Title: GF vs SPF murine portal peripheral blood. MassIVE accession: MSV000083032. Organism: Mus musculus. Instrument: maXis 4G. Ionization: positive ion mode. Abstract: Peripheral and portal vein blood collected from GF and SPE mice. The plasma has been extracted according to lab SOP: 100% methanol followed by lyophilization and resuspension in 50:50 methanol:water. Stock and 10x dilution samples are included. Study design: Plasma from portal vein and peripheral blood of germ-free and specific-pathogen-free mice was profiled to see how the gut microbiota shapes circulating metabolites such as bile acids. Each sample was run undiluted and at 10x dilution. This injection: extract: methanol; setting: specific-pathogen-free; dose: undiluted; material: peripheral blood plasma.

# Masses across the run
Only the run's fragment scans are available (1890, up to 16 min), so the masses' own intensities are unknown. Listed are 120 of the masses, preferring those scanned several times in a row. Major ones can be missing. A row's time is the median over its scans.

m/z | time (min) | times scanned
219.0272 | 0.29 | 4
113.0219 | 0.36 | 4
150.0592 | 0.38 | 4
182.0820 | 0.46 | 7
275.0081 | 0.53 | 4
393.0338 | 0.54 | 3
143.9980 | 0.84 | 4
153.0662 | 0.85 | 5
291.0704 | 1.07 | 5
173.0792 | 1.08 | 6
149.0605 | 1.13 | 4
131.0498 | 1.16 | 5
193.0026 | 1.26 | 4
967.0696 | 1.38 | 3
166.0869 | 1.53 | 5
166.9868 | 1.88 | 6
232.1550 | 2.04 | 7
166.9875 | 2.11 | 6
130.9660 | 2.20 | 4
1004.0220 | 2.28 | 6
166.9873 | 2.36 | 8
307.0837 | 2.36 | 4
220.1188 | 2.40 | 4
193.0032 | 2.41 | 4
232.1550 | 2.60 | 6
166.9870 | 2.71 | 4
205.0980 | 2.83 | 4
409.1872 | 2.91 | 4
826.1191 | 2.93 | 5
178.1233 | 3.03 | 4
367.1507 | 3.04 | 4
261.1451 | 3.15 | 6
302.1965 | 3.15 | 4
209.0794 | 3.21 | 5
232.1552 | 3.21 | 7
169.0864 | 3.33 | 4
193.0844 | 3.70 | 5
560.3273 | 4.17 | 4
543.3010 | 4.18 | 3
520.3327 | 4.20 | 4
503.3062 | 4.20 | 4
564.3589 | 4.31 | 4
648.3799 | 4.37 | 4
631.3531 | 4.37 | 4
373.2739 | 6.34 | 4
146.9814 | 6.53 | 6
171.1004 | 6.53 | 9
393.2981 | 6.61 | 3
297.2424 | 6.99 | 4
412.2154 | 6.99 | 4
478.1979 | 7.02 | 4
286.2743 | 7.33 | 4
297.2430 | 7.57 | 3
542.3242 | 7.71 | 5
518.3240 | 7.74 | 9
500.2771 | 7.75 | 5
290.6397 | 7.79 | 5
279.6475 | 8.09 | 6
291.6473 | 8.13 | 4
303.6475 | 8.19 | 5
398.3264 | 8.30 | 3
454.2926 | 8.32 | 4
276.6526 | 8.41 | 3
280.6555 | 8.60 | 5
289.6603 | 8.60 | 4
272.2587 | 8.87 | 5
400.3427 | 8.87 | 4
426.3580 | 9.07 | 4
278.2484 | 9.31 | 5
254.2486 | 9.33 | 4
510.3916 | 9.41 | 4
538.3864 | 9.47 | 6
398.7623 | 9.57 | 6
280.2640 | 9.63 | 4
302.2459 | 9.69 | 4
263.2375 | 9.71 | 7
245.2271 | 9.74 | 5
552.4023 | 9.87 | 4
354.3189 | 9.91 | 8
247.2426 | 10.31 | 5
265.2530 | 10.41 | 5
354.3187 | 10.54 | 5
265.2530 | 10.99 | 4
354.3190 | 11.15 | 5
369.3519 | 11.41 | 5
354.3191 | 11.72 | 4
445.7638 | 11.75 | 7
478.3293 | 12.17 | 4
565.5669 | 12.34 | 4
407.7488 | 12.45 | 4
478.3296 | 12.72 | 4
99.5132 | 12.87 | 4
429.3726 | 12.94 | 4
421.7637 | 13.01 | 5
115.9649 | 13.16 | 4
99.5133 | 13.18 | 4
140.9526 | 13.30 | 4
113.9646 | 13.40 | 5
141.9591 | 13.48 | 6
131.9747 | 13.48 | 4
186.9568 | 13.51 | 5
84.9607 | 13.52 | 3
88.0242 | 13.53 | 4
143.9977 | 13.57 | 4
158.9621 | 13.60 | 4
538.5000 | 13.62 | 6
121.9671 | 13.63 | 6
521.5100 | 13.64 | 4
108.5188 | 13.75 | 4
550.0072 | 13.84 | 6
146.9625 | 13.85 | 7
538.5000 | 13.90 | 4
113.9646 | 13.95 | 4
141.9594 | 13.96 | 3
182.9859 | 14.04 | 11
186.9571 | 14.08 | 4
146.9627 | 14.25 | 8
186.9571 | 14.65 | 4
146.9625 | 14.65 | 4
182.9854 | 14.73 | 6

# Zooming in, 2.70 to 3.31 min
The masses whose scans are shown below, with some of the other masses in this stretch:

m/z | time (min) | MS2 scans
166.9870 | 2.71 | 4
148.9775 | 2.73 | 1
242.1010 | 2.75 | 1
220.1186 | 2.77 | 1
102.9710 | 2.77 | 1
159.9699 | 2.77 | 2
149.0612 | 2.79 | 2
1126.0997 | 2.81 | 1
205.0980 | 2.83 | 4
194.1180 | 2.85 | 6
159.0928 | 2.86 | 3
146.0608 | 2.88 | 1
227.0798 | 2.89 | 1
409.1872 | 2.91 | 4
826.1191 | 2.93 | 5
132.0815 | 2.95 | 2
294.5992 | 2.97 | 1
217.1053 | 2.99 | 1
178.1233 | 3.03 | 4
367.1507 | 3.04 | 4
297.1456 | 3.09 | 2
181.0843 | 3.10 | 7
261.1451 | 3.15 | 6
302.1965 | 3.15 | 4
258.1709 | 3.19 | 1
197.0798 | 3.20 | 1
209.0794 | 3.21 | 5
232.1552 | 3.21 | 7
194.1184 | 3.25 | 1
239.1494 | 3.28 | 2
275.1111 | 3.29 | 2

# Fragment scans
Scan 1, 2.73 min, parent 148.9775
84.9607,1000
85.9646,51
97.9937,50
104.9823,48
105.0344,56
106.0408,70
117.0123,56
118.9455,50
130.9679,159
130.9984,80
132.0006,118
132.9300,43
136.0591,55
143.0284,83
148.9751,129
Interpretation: Likely inorganic or metal-containing ion.

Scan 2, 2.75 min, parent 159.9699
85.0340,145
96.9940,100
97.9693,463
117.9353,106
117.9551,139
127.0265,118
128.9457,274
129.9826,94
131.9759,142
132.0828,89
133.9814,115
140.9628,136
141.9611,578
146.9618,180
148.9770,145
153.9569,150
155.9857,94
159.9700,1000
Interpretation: Likely inorganic or metal-containing ion.

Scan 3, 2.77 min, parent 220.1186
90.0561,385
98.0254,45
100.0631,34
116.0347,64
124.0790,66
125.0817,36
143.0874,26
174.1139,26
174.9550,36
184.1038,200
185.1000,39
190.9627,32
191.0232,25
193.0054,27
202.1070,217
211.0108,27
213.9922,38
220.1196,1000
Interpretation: Ion formula C9H18NO5+; adduct and structure open. This scan alone may not settle the call.

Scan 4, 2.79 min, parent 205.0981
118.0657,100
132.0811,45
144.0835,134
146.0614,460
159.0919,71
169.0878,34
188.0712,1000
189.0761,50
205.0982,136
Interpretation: Neutral formula C11H12N2O2 ([M+H]+); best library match Tryptophan, SMILES NC(Cc1c[nH]c2ccccc12)C(=O)O. The spectrum does not separate it from O=C(O)CNCc1c[nH]c2ccccc12.
Assigned peaks:
m/z 118.0657 C8H8N+ loss of C3H5NO2
m/z 132.0811 C9H10N+ loss of C2H3NO2
m/z 146.0614 C9H8NO+ loss of C2H5NO
m/z 159.0919 C10H11N2+ loss of CH2O2
m/z 188.0712 C11H10NO2+ loss of NH3
m/z 205.0982 precursor

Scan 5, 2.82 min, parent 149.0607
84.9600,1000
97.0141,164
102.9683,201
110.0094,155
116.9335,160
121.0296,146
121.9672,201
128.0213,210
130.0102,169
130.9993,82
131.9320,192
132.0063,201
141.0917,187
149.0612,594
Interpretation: Neutral losses: C2H4 to 121.0296.

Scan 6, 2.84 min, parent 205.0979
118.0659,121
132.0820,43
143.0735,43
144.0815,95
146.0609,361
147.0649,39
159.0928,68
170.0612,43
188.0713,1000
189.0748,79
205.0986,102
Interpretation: Tryptophan, C11H12N2O2, [M+H]+, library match (level 2). SMILES NC(Cc1c[nH]c2ccccc12)C(=O)O Alternative with the same formula: O=C(O)CNCc1c[nH]c2ccccc12.
Assigned peaks:
m/z 118.0659 C8H8N+ loss of C3H5NO2
m/z 132.0820 C9H10N+ loss of C2H3NO2
m/z 144.0815 C10H10N+ loss of CH3NO2
m/z 146.0609 C9H8NO+ loss of C2H5NO
m/z 159.0928 C10H11N2+ loss of CH2O2
m/z 170.0612 C11H8NO+ loss of H2O + NH3
m/z 188.0713 C11H10NO2+ loss of NH3
m/z 205.0986 precursor

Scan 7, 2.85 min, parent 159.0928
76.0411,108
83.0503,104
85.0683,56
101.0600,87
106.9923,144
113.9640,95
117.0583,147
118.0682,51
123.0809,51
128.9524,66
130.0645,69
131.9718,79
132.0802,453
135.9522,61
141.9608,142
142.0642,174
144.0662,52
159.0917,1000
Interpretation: Unknown.

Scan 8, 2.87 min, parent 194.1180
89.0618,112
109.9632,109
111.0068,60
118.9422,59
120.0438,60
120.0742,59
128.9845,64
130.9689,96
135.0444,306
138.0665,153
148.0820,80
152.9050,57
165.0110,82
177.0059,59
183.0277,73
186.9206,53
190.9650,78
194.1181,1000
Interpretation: Ion formula probably C11H16NO2+.

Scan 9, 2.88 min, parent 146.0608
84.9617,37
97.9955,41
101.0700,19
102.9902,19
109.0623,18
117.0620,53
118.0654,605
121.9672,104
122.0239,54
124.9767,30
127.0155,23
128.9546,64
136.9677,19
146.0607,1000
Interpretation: Ion formula probably C9H8NO+. This scan alone may not settle the call.
Assigned peaks:
m/z 118.0654 C8H8N+ loss of CO
m/z 146.0607 precursor

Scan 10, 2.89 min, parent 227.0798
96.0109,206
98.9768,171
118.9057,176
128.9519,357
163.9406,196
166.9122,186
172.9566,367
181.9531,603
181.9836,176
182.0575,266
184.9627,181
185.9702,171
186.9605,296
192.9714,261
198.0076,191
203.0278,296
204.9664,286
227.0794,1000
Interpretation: Comes out with scan 4, and together they fit one molecule, C11H12N2O2, as [M+H]+ there and [M+Na]+ here. That would make the ion C11H12N2NaO2+.

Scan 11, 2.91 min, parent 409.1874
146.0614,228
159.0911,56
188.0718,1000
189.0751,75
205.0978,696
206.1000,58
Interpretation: Ion formula C22H25N4O4+; adduct and structure open.
Assigned peaks:
m/z 146.0614 C9H8NO+
m/z 188.0718 C11H10NO2+
m/z 205.0978 C11H13N2O2+

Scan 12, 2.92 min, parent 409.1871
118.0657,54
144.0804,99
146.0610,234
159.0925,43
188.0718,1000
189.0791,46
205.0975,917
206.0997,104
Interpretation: Ion formula C22H25N4O4+; adduct and structure open.
Assigned peaks:
m/z 118.0657 C8H8N+
m/z 146.0610 C9H8NO+
m/z 159.0925 C10H11N2+
m/z 188.0718 C11H10NO2+
m/z 189.0791 C9H9N4O+
m/z 205.0975 C11H13N2O2+

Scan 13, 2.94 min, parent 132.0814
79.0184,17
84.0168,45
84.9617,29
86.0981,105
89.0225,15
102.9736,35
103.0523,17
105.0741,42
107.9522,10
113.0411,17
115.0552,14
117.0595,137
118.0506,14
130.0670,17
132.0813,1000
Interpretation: Ion formula probably C9H10N+. This scan alone may not settle the call.

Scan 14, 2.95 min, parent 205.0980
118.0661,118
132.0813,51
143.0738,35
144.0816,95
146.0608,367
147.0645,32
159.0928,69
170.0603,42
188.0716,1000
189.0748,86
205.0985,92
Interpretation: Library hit: Tryptophan; C11H12N2O2; [M+H]+; NC(Cc1c[nH]c2ccccc12)C(=O)O. Ambiguous: O=C(O)CNCc1c[nH]c2ccccc12 fits too.
Assigned peaks:
m/z 118.0661 C8H8N+ loss of C3H5NO2
m/z 132.0813 C9H10N+ loss of C2H3NO2
m/z 144.0816 C10H10N+ loss of CH3NO2
m/z 146.0608 C9H8NO+ loss of C2H5NO
m/z 159.0928 C10H11N2+ loss of CH2O2
m/z 170.0603 C11H8NO+ loss of H2O + NH3
m/z 188.0716 C11H10NO2+ loss of NH3
m/z 205.0985 precursor

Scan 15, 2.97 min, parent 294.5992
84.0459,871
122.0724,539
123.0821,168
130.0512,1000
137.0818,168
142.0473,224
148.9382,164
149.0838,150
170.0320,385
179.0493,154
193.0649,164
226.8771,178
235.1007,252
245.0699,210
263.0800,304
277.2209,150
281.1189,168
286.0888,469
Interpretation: Unassigned.

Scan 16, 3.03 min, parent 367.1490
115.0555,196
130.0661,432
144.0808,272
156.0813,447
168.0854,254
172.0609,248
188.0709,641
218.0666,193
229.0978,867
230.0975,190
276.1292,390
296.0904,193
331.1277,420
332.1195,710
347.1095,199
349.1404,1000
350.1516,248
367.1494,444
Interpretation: [M+H]+ of C17H22N2O7; probably 1-beta-D-Glucopyranosyl-L-tryptophan, NC(Cc1cn(C2OC(CO)C(O)C(O)C2O)c2ccccc12)C(=O)O or a near isomer.
Assigned peaks:
m/z 115.0555 C9H7+
m/z 130.0661 C9H8N+
m/z 144.0808 C10H10N+
m/z 156.0813 C11H10N+
m/z 172.0609 C7H10NO4+
m/z 188.0709 C11H10NO2+
m/z 218.0666 C8H12NO6+
m/z 229.0978 C13H13N2O2+
m/z 296.0904 C14H16O7+•
m/z 349.1404 C17H21N2O6+ loss of H2O
m/z 367.1494 precursor

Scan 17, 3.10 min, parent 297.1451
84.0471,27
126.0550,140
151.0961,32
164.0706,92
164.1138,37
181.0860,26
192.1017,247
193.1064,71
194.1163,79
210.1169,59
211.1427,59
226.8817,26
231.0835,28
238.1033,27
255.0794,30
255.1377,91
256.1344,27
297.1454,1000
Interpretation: Ion formula probably C14H21N2O5+. This scan alone may not settle the call.

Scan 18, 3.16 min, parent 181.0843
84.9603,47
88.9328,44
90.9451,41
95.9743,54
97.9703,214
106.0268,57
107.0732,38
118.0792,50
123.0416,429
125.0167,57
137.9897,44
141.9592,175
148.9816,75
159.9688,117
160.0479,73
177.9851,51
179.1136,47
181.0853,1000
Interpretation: Likely inorganic or metal-containing ion. This scan alone may not settle the call.

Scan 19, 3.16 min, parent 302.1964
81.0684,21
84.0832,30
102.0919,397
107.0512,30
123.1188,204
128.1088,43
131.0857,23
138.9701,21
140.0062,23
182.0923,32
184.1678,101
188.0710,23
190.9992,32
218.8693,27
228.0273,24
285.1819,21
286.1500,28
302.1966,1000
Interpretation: Ion formula probably C15H28NO5+.
Assigned peaks:
m/z 102.0919 C5H12NO+
m/z 131.0857 C10H11+
m/z 302.1966 precursor
Structure candidates for C15H27NO5 [M+H]+, most likely first:
CC1(C)CC(OC(=O)CCC(=O)O)CC(C)(C)N1CCO, p=0.32
CCON1C(C)(C)CC(OC(=O)CCC(=O)O)CC1(C)C, p=0.12
not listed, p=0.56

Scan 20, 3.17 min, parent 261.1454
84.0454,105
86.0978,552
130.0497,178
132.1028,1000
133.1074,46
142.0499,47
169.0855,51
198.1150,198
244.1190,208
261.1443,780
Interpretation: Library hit: gamma-Glutamylleucine; C11H20N2O5; [M+H]+; CC(C)CC(NC(=O)CCC(N)C(=O)O)C(=O)O. No standard was run, so an isomer is possible.
Assigned peaks:
m/z 84.0454 C4H6NO+
m/z 86.0978 C5H12N+
m/z 130.0497 C5H8NO3+
m/z 132.1028 C6H14NO2+
m/z 142.0499 C6H8NO3+
m/z 244.1190 C11H18NO5+ loss of NH3
m/z 261.1443 precursor

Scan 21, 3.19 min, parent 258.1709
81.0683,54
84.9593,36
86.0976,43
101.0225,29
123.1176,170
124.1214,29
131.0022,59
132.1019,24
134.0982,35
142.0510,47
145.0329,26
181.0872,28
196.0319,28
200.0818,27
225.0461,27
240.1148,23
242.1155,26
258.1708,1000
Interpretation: Ion formula probably C13H24NO4+. This scan alone may not settle the call.

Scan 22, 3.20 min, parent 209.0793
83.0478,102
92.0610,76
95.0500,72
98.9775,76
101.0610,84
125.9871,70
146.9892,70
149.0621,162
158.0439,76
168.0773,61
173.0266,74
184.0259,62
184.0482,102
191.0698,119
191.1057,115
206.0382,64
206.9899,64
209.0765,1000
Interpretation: Neutral losses: H2O to 191.0698. By mass alone: 168.0773 C7H10N3O2+, 95.0500 C6H7O+.

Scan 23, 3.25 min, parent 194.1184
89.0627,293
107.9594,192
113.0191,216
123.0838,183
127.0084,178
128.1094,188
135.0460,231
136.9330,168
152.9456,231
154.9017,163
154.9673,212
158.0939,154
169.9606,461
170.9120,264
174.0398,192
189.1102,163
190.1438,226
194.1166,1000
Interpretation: Neutral losses: C3H9N to 135.0460.

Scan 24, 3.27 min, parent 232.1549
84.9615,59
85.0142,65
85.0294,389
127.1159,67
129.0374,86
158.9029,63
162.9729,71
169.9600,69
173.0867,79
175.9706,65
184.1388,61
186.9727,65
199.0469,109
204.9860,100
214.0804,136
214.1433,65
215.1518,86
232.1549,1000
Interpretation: Ion formula probably C11H22NO4+.

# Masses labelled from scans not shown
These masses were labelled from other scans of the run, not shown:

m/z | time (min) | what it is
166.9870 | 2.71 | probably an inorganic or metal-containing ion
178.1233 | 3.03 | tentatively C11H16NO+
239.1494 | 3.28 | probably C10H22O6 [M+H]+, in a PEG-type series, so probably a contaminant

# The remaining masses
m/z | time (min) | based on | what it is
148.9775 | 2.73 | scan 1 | probably an inorganic or metal-containing ion
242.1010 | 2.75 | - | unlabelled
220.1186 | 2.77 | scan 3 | probably C9H18NO5+
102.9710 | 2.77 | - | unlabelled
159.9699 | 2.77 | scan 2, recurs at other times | probably an inorganic or metal-containing ion (perhaps background, or a peak's tail)
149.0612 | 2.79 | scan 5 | unlabelled
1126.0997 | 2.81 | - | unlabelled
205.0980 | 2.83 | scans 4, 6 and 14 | putatively Tryptophan or an isomer, C11H12N2O2 [M+H]+
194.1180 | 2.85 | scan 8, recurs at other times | tentatively C11H16NO2+ (perhaps background, or a peak's tail)
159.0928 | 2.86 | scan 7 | unlabelled
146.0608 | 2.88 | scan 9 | tentatively C9H8NO+
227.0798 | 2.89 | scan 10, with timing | probably [M+Na]+ of the molecule that gives 205.0980 (putatively Tryptophan or an isomer)
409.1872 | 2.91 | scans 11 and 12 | C22H25N4O4+
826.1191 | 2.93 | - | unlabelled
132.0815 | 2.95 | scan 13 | tentatively C9H10N+
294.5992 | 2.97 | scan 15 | unlabelled
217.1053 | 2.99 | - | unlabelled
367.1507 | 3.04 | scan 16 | likely 1-beta-D-Glucopyranosyl-L-tryptophan or an isomer, C17H22N2O7 [M+H]+
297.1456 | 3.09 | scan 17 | tentatively C14H21N2O5+
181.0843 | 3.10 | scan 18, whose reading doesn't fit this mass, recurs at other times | unlabelled (perhaps background, or a peak's tail)
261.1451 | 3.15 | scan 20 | putatively gamma-Glutamylleucine or an isomer, C11H20N2O5 [M+H]+
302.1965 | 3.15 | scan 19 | tentatively C15H28NO5+
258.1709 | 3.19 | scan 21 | tentatively C13H24NO4+
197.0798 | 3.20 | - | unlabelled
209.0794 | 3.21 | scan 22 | unlabelled
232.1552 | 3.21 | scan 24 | tentatively C11H22NO4+
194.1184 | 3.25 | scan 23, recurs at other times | unlabelled (perhaps background, or a peak's tail)
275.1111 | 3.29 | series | probably an ethoxylated polymer, one of a series 44.026 Da apart in neutral mass

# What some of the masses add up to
- At 2.83 min, 2 masses probably come from one molecule, putatively Tryptophan or an isomer (C11H12N2O2): 205.0980 [M+H]+ and 227.0798 [M+Na]+.